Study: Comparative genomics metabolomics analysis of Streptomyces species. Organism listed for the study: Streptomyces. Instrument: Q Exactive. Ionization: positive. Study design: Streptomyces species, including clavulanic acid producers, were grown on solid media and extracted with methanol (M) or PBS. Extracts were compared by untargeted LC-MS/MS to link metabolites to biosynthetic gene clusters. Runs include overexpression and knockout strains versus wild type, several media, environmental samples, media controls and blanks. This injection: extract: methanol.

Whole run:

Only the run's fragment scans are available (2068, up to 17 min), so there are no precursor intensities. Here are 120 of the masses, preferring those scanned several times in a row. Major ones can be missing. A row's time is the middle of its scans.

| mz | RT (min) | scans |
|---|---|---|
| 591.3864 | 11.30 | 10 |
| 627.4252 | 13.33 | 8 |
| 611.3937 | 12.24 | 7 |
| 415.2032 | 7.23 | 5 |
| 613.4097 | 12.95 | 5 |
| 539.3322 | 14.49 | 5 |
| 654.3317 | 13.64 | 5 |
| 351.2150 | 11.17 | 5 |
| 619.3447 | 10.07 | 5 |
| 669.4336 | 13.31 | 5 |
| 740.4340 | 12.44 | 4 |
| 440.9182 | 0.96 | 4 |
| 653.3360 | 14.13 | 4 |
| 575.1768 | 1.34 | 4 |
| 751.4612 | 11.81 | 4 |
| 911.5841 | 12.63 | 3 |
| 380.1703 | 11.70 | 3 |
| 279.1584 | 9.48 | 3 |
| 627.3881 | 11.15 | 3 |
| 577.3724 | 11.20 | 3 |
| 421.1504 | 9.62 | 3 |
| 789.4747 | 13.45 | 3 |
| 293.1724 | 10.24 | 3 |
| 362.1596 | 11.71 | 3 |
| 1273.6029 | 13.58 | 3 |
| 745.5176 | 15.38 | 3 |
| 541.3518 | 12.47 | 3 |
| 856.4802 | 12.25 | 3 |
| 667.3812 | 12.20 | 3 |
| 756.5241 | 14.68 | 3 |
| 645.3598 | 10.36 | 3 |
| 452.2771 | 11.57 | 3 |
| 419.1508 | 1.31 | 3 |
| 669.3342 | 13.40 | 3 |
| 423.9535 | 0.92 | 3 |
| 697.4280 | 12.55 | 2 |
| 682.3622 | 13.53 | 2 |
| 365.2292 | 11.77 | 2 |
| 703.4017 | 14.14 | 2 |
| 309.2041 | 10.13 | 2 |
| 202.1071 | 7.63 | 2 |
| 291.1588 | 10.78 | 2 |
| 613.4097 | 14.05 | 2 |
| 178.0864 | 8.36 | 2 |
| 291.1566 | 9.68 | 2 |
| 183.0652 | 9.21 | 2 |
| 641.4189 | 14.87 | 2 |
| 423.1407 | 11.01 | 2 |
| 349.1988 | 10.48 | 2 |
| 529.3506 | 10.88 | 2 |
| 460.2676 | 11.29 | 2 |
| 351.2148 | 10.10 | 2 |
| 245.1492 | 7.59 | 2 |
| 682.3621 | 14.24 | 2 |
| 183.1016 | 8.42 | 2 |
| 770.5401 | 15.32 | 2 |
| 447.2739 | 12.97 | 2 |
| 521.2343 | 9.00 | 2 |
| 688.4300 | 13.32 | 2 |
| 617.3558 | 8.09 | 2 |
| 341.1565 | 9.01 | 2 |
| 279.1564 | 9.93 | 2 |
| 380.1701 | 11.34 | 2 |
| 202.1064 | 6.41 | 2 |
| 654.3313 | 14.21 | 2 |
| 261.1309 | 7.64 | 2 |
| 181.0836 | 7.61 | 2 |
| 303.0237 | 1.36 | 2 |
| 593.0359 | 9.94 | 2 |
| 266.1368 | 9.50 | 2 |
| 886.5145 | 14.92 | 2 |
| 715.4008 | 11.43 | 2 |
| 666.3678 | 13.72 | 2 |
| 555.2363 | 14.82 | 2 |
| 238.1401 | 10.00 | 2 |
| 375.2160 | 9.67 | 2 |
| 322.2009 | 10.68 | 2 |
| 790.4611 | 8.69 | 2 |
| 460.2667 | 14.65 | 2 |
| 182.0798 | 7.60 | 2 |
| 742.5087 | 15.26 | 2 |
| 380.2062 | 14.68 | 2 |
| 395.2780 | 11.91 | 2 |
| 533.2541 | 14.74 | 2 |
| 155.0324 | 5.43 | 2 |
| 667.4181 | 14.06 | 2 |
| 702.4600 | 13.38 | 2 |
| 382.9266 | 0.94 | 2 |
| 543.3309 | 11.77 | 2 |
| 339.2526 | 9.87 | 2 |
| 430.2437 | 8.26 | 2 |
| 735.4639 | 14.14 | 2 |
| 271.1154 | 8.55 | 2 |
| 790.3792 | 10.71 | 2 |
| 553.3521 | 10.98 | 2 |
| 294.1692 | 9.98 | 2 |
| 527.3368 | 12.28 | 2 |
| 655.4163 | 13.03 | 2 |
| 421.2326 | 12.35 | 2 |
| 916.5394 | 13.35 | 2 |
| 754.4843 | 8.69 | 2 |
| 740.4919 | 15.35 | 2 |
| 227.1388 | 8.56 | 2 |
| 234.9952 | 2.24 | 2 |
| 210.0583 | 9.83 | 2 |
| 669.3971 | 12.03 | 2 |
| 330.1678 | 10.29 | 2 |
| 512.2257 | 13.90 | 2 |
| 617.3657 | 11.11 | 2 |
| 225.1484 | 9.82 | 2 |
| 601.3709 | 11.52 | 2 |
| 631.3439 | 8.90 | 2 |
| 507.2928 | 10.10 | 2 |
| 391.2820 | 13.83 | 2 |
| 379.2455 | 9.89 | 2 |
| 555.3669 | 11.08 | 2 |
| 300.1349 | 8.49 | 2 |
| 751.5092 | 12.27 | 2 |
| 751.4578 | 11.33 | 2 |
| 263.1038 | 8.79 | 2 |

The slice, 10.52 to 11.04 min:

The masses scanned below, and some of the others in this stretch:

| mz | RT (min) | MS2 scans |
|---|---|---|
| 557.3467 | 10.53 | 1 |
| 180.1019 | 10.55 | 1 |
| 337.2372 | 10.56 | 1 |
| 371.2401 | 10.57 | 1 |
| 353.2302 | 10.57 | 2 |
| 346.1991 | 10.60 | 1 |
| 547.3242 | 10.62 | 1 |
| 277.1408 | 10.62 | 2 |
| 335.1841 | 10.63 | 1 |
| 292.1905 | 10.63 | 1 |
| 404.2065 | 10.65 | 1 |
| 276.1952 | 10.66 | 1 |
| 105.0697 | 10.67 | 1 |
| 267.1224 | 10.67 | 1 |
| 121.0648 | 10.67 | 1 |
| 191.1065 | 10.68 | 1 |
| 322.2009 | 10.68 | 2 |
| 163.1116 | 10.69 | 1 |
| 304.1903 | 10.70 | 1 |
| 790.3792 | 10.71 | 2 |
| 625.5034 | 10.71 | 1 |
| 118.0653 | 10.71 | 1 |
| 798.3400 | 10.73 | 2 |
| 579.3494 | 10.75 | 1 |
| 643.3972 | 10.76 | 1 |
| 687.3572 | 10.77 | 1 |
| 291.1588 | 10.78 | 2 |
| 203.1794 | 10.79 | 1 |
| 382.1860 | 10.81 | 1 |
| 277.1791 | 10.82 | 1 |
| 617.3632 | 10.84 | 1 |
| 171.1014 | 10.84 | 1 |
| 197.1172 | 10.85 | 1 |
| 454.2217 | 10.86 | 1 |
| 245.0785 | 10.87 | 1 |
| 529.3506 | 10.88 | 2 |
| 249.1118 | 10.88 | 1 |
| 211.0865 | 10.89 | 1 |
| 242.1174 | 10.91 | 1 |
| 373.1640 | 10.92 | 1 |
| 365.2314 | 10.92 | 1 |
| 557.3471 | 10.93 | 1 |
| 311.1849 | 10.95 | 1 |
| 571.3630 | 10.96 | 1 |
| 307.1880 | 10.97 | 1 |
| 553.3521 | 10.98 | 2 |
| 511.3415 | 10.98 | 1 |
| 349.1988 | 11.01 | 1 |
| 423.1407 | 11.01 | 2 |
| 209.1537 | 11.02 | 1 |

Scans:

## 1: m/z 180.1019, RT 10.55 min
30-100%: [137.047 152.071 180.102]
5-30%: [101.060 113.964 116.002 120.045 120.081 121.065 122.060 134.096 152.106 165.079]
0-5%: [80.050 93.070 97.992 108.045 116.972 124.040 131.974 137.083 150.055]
Ion C10H14NO2+, likely [M+H]+ of C10H13NO2; structure open.
Peak formulas, by exact mass:
- 80.050 C5H6N+
- 93.070 C7H9+ (C3H5NO2 lost)
- 101.060 C5H9O2+ (C5H5N lost)
- 108.045 C6H6NO+ (C4H8O lost)
- 120.045 C7H6NO+ (C3H8O lost)
- 120.081 C8H10N+ (C2H4O2 lost)
- 121.065 C8H9O+ (C2H5NO lost)
- 122.060 C7H8NO+ (C3H6O lost)
- 124.040 C6H6NO2+ (C4H8 lost)
- 134.096 C9H12N+ (CH2O2 lost)
- 137.047 C7H7NO2+•
- 150.055 C8H8NO2+ (C2H6 lost)
- 152.071 C8H10NO2+ (C2H4 lost)
- 165.079 C9H11NO2+•
- 180.102 C10H14NO2+ precursor
Candidates for C10H13NO2 [M+H]+, with the chance of each:
- Risocaine, CCCOC(=O)c1ccc(N)cc1 12%
- other 88%

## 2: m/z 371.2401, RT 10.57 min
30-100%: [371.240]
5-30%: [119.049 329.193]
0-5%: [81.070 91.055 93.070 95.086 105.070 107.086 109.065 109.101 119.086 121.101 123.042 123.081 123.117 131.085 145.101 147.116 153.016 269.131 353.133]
Mass differences fit C3H6 to 329.193. Small ions: 145.101 C11H13+, 123.117 C9H15+, 123.081 C8H11O+, 121.101 C9H13+, 119.086 C9H11+, 109.101 C8H13+, 109.065 C7H9O+, 107.086 C8H11+, 105.070 C8H9+, 95.086 C7H11+, 93.070 C7H9+, 91.055 C7H7+, 81.070 C6H9+.

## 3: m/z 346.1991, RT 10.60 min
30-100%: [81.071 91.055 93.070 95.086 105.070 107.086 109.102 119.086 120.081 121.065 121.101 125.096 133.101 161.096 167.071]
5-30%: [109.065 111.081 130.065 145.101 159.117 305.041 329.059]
Candidate ion formulas, none certain: C18H29NNaO4+ 0.13. Small ions: 159.117 C12H15+, 145.101 C11H13+, 133.101 C10H13+, 130.065 C9H8N+, 125.096 C8H13O+, 121.101 C9H13+, 121.065 C8H9O+, 120.081 C8H10N+, 119.086 C9H11+, 111.081 C7H11O+, 109.102 C8H13+, 109.065 C7H9O+, 107.086 C8H11+, 105.070 C8H9+, 95.086 C7H11+, 93.070 C7H9+, 91.055 C7H7+, 81.071 C6H9+.

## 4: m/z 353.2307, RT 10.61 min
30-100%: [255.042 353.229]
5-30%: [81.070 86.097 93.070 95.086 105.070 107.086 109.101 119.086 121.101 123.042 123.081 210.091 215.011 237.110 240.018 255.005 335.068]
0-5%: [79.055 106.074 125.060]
Small ions: 123.081 C8H11O+, 121.101 C9H13+, 119.086 C9H11+, 109.101 C8H13+, 107.086 C8H11+, 105.070 C8H9+, 95.086 C7H11+, 93.070 C7H9+, 86.097 C5H12N+, 81.070 C6H9+.

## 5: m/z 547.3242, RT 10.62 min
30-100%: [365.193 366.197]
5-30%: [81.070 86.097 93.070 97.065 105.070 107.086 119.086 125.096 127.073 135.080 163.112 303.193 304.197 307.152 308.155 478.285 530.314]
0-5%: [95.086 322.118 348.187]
Ion formula probably C29H48NaO8+. This ion alone may not settle the call. Much of the strong signal is not assigned to this ion.

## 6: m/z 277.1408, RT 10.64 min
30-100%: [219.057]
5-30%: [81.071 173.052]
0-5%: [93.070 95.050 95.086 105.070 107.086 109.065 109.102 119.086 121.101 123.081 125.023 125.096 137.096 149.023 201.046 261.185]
Ion formula probably C14H22NaO4+. This ion alone may not settle the call. Much of the strong signal is not assigned to this ion.

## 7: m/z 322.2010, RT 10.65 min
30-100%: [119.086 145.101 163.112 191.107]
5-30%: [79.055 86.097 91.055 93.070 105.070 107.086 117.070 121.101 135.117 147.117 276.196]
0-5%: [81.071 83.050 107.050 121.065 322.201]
Likely CFA-L-isoleucine, CCC1C=C(C(=O)NC(C(=O)O)C(C)CC)C2CCC(=O)C2C1 or a close isomer (C18H27NO4, [M+H]+). Class: Carboxylic acids and derivatives.
Peak formulas, by exact mass:
- 79.055 C6H7+
- 83.050 C5H7O+
- 86.097 C5H12N+
- 91.055 C7H7+
- 93.070 C7H9+
- 105.070 C8H9+
- 107.086 C8H11+
- 117.070 C9H9+
- 119.086 C9H11+
- 121.101 C9H13+
- 135.117 C10H15+
- 145.101 C11H13+
- 147.117 C11H15+
- 163.112 C11H15O+
- 191.107 C12H15O2+
- 276.196 C17H26NO2+ (CH2O2 lost)
- 322.201 C18H28NO4+ precursor
Candidates for C18H27NO4 [M+H]+, with the chance of each:
- CFA-L-isoleucine, CCC1C=C(C(=O)NC(C(=O)O)C(C)CC)C2CCC(=O)C2C1 44%
- other 56%

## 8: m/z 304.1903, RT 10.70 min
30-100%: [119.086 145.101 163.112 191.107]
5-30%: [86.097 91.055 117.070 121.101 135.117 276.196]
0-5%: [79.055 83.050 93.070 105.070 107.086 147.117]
Appears at about the same time as scan 7, and the two masses fit one molecule, C18H27NO4, as [M+H]+ there and [M+H-H2O]+ here. The ion is then C18H26NO3+.
Peak formulas, by exact mass:
- 86.097 C5H12N+
- 91.055 C7H7+
- 117.070 C9H9+
- 119.086 C9H11+
- 121.101 C9H13+
- 135.117 C10H15+
- 145.101 C11H13+
- 147.117 C11H15+
- 163.112 C11H15O+
- 191.107 C12H15O2+
- 276.196 C17H26NO2+ (CO lost)

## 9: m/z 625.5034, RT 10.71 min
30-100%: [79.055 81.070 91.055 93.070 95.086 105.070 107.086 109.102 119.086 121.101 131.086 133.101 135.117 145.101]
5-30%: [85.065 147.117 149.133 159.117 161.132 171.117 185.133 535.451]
Ion formula probably C37H69O7+.
Peak formulas, by exact mass:
- 79.055 C6H7+
- 81.070 C6H9+
- 85.065 C5H9O+
- 91.055 C7H7+
- 93.070 C7H9+
- 95.086 C7H11+
- 105.070 C8H9+
- 107.086 C8H11+
- 109.102 C8H13+
- 119.086 C9H11+
- 121.101 C9H13+
- 131.086 C10H11+
- 133.101 C10H13+
- 135.117 C10H15+
- 145.101 C11H13+
- 147.117 C11H15+
- 149.133 C11H17+
- 159.117 C12H15+
- 161.132 C12H17+
- 171.117 C13H15+
- 185.133 C14H17+

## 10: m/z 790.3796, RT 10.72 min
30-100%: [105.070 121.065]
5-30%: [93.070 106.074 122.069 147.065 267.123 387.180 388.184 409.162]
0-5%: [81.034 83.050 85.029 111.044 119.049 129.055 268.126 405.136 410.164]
Ion C44H56NO12+, likely [2M+NH4]+ of C22H26O6; structure open. This ion alone may not settle the call.
Peak formulas, by exact mass:
- 93.070 C7H9+
- 105.070 C8H9+
- 121.065 C8H9O+
- 129.055 C6H9O3+
- 147.065 C6H11O4+
- 267.123 C14H19O5+
- 387.180 C22H27O6+
- 388.184 C29H24O+•

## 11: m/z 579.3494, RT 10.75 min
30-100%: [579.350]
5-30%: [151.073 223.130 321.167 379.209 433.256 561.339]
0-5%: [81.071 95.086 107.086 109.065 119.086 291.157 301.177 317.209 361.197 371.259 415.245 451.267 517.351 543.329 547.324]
Mass differences fit CH4O to 547.324. Small ions: 119.086 C9H11+, 109.065 C7H9O+, 107.086 C8H11+, 95.086 C7H11+, 81.071 C6H9+.

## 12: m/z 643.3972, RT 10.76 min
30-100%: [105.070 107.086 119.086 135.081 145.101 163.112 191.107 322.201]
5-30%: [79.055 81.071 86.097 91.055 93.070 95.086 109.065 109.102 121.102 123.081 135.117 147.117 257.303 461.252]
The ion is C36H55N2O8+. Class: Carboxylic acids and derivatives.
Peak formulas, by exact mass:
- 79.055 C6H7+
- 81.071 C6H9+
- 86.097 C5H12N+
- 91.055 C7H7+
- 93.070 C7H9+
- 95.086 C7H11+
- 105.070 C8H9+
- 107.086 C8H11+
- 109.065 C7H9O+
- 109.102 C8H13+
- 119.086 C9H11+
- 121.102 C9H13+
- 123.081 C8H11O+
- 135.081 C9H11O+
- 135.117 C10H15+
- 145.101 C11H13+
- 147.117 C11H15+
- 163.112 C11H15O+
- 191.107 C12H15O2+
- 322.201 C18H28NO4+
Candidates for C18H27NO4 [2M+H]+, with the chance of each:
- CFA-L-isoleucine, CCC1C=C(C(=O)NC(C(=O)O)C(C)CC)C2CCC(=O)C2C1 18%
- other 82%

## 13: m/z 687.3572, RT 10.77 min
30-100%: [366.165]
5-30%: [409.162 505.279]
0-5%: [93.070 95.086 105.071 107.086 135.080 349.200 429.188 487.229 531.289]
No annotation.

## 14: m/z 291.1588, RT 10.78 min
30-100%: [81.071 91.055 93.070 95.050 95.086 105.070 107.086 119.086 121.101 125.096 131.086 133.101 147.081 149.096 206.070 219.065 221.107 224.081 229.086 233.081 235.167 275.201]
Ion C17H23O4+, likely [M+H]+ of C17H22O4; structure open. A better scan would help confirm this.
Peak formulas, by exact mass:
- 81.071 C6H9+
- 91.055 C7H7+
- 93.070 C7H9+
- 95.050 C6H7O+
- 95.086 C7H11+
- 105.070 C8H9+
- 107.086 C8H11+
- 119.086 C9H11+
- 121.101 C9H13+
- 125.096 C8H13O+
- 131.086 C10H11+
- 133.101 C10H13+
- 147.081 C10H11O+
- 149.096 C10H13O+
- 219.065 C12H11O4+ (C5H12 lost)
- 229.086 C14H13O3+
- 233.081 C13H13O4+ (C4H10 lost)

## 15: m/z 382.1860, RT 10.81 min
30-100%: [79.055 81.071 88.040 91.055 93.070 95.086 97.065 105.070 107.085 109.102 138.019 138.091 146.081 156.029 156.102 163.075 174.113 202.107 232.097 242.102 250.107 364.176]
Ion C19H28NO7+, likely [M+H]+ of C19H27NO7; structure open.
Peak formulas, by exact mass:
- 79.055 C6H7+
- 81.071 C6H9+
- 88.040 C3H6NO2+
- 91.055 C7H7+
- 93.070 C7H9+
- 95.086 C7H11+
- 97.065 C6H9O+
- 105.070 C8H9+
- 107.085 C8H11+
- 109.102 C8H13+
- 138.019 C6H4NO3+
- 138.091 C8H12NO+
- 146.081 C6H12NO3+
- 156.029 C6H6NO4+
- 156.102 C8H14NO2+
- 163.075 C10H11O2+
- 174.113 C8H16NO3+
- 202.107 C9H16NO4+
- 232.097 C13H14NO3+
- 242.102 C11H16NO5+
- 250.107 C13H16NO4+
- 364.176 C19H26NO6+ (H2O lost)

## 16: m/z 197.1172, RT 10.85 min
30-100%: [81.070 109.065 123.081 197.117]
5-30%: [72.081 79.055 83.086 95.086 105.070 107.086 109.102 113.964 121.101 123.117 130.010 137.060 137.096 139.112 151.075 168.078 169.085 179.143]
Level 4: C11H17O3+.
Peak formulas, by exact mass:
- 79.055 C6H7+
- 81.070 C6H9+
- 83.086 C6H11+
- 95.086 C7H11+
- 105.070 C8H9+ (C3H8O3 lost)
- 107.086 C8H11+ (C3H6O3 lost)
- 109.065 C7H9O+ (C4H8O2 lost)
- 109.102 C8H13+ (C3H4O3 lost)
- 121.101 C9H13+ (C2H4O3 lost)
- 123.081 C8H11O+ (C3H6O2 lost)
- 123.117 C9H15+ (C2H2O3 lost)
- 137.060 C8H9O2+ (C3H8O lost)
- 137.096 C9H13O+ (C2H4O2 lost)
- 139.112 C9H15O+ (C2H2O2 lost)
- 151.075 C9H11O2+ (C2H6O lost)
- 168.078 C9H12O3+•
- 197.117 C11H17O3+ precursor

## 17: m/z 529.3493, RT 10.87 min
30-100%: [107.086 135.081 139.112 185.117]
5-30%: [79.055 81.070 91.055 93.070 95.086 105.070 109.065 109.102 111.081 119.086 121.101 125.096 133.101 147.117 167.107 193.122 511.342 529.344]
Candidate ion formulas, none certain: C30H50NaO6+ 0.28. Small ions: 147.117 C11H15+, 139.112 C9H15O+, 135.081 C9H11O+, 125.096 C8H13O+, 121.101 C9H13+, 119.086 C9H11+, 111.081 C7H11O+, 109.102 C8H13+, 109.065 C7H9O+, 107.086 C8H11+, 105.070 C8H9+, 95.086 C7H11+, 93.070 C7H9+, 91.055 C7H7+, 81.070 C6H9+, 79.055 C6H7+.

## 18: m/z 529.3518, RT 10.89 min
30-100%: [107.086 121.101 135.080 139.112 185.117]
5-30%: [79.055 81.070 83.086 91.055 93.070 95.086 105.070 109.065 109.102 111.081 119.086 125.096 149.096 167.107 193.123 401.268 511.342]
The ion is C32H49O6+.
Peak formulas, by exact mass:
- 79.055 C6H7+
- 81.070 C6H9+
- 83.086 C6H11+
- 91.055 C7H7+
- 93.070 C7H9+
- 95.086 C7H11+
- 105.070 C8H9+
- 107.086 C8H11+
- 109.065 C7H9O+
- 109.102 C8H13+
- 111.081 C7H11O+
- 119.086 C9H11+
- 121.101 C9H13+
- 125.096 C8H13O+
- 135.080 C9H11O+
- 139.112 C9H15O+
- 149.096 C10H13O+
- 167.107 C10H15O2+
- 185.117 C10H17O3+
- 193.123 C12H17O2+
- 511.342 C32H47O5+ (H2O lost)

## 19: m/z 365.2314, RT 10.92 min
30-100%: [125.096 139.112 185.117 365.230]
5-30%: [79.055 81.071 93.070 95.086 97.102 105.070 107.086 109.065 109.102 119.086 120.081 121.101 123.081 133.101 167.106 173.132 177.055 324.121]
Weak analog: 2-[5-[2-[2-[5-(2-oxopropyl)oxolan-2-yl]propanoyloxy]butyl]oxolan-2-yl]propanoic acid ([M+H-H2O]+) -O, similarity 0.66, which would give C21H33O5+. Candidate ion formulas, none certain: C21H33O5+ 0.28. Small ions: 139.112 C9H15O+, 133.101 C10H13+, 125.096 C8H13O+, 123.081 C8H11O+, 121.101 C9H13+, 120.081 C8H10N+, 119.086 C9H11+, 109.102 C8H13+, 109.065 C7H9O+, 107.086 C8H11+, 105.070 C8H9+, 97.102 C7H13+, 95.086 C7H11+, 93.070 C7H9+, 81.071 C6H9+, 79.055 C6H7+.

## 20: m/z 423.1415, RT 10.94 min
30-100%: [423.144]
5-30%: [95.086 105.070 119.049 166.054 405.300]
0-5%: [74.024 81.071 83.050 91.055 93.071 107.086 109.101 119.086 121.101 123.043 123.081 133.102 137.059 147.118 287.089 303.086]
Small ions: 133.102 C10H13+, 123.081 C8H11O+, 121.101 C9H13+, 119.086 C9H11+, 109.101 C8H13+, 107.086 C8H11+, 105.070 C8H9+, 95.086 C7H11+, 91.055 C7H7+, 83.050 C5H7O+, 81.071 C6H9+.

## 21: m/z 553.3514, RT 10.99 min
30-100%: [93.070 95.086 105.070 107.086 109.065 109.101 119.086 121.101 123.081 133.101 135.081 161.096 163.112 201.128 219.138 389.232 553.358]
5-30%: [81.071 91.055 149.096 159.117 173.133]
Candidate ion formulas, none certain: C34H49O6+ 0.88. Under C34H49O6+: assigned ions: 389.232 C23H33O5+, 219.138 C14H19O2+, 201.128 C14H17O+, 173.133 C13H17+, 163.112 C11H15O+, 161.096 C11H13O+, 159.117 C12H15+, 149.096 C10H13O+, 135.081 C9H11O+, 133.101 C10H13+, 123.081 C8H11O+, 121.101 C9H13+, 119.086 C9H11+, 109.101 C8H13+, 109.065 C7H9O+, 107.086 C8H11+, 105.070 C8H9+, 95.086 C7H11+, 93.070 C7H9+, 91.055 C7H7+, 81.071 C6H9+.

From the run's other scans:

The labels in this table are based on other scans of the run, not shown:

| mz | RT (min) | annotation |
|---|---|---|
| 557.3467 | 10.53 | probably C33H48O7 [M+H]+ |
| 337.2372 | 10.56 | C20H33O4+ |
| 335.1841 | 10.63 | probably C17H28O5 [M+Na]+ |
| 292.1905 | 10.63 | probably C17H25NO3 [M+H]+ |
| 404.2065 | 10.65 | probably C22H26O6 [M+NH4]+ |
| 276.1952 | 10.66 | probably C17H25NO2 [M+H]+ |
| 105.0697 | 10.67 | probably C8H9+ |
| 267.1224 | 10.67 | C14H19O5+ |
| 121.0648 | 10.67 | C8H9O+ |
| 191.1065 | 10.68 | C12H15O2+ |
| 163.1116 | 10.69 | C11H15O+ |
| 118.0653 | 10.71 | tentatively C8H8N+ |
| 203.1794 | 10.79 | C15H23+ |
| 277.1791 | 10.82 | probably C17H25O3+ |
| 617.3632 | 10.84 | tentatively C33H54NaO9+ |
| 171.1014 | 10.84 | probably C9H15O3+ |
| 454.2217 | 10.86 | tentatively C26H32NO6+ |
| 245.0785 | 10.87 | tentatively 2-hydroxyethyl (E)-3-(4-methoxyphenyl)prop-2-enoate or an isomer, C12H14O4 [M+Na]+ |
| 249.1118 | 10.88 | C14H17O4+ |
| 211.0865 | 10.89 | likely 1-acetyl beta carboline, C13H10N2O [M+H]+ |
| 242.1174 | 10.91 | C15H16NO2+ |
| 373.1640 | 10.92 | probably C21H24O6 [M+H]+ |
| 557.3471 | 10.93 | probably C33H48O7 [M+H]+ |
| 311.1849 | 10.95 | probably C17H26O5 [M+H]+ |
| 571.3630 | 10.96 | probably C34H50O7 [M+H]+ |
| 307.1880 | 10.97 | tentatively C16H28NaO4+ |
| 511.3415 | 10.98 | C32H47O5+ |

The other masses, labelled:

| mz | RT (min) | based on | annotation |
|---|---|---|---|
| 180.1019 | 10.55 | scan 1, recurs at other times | probably C10H13NO2 [M+H]+ (perhaps background, or a peak's tail) |
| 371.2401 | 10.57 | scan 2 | no label |
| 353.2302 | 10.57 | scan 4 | no label |
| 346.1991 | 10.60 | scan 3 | no label |
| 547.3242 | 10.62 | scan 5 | tentatively C29H48NaO8+ (the spectrum may be mixed) |
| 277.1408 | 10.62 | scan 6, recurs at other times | tentatively C14H22NaO4+ (the spectrum may be mixed) (perhaps background, or a peak's tail) |
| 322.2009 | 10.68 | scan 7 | likely CFA-L-isoleucine or an isomer, C18H27NO4 [M+H]+ |
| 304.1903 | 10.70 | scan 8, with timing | probably [M+H-H2O]+ of the molecule that gives 322.2009 (likely CFA-L-isoleucine or an isomer) |
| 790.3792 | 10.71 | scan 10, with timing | probably [2M+NH4]+ of the molecule that gives 404.2065 (C22H26O6) |
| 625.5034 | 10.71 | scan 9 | tentatively C37H69O7+ |
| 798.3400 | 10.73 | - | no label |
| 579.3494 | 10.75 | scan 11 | no label |
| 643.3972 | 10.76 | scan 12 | C36H55N2O8+ |
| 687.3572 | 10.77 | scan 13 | no label |
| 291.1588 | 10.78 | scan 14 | probably C17H22O4 [M+H]+ |
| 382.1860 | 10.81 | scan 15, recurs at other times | probably C19H27NO7 [M+H]+ (perhaps background, or a peak's tail) |
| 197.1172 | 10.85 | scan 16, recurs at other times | C11H17O3+ (perhaps background, or a peak's tail) |
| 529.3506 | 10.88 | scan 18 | C32H49O6+ |
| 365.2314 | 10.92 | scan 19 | no label |
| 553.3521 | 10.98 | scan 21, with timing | probably [M+H-H2O]+ of the molecule that gives 571.3630 (C34H50O7) |
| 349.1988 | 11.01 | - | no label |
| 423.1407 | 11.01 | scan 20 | no label |
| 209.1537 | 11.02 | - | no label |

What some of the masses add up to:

- At 10.65 min, 2 masses probably come from one molecule, C22H26O6: 404.2065 [M+NH4]+ and 790.3792 [2M+NH4]+.
- At 10.68 min, 2 masses probably come from one molecule, likely CFA-L-isoleucine or an isomer (C18H27NO4): 322.2009 [M+H]+ and 304.1903 [M+H-H2O]+.
- At 10.96 min, 2 masses probably come from one molecule, C34H50O7: 571.3630 [M+H]+ and 553.3521 [M+H-H2O]+.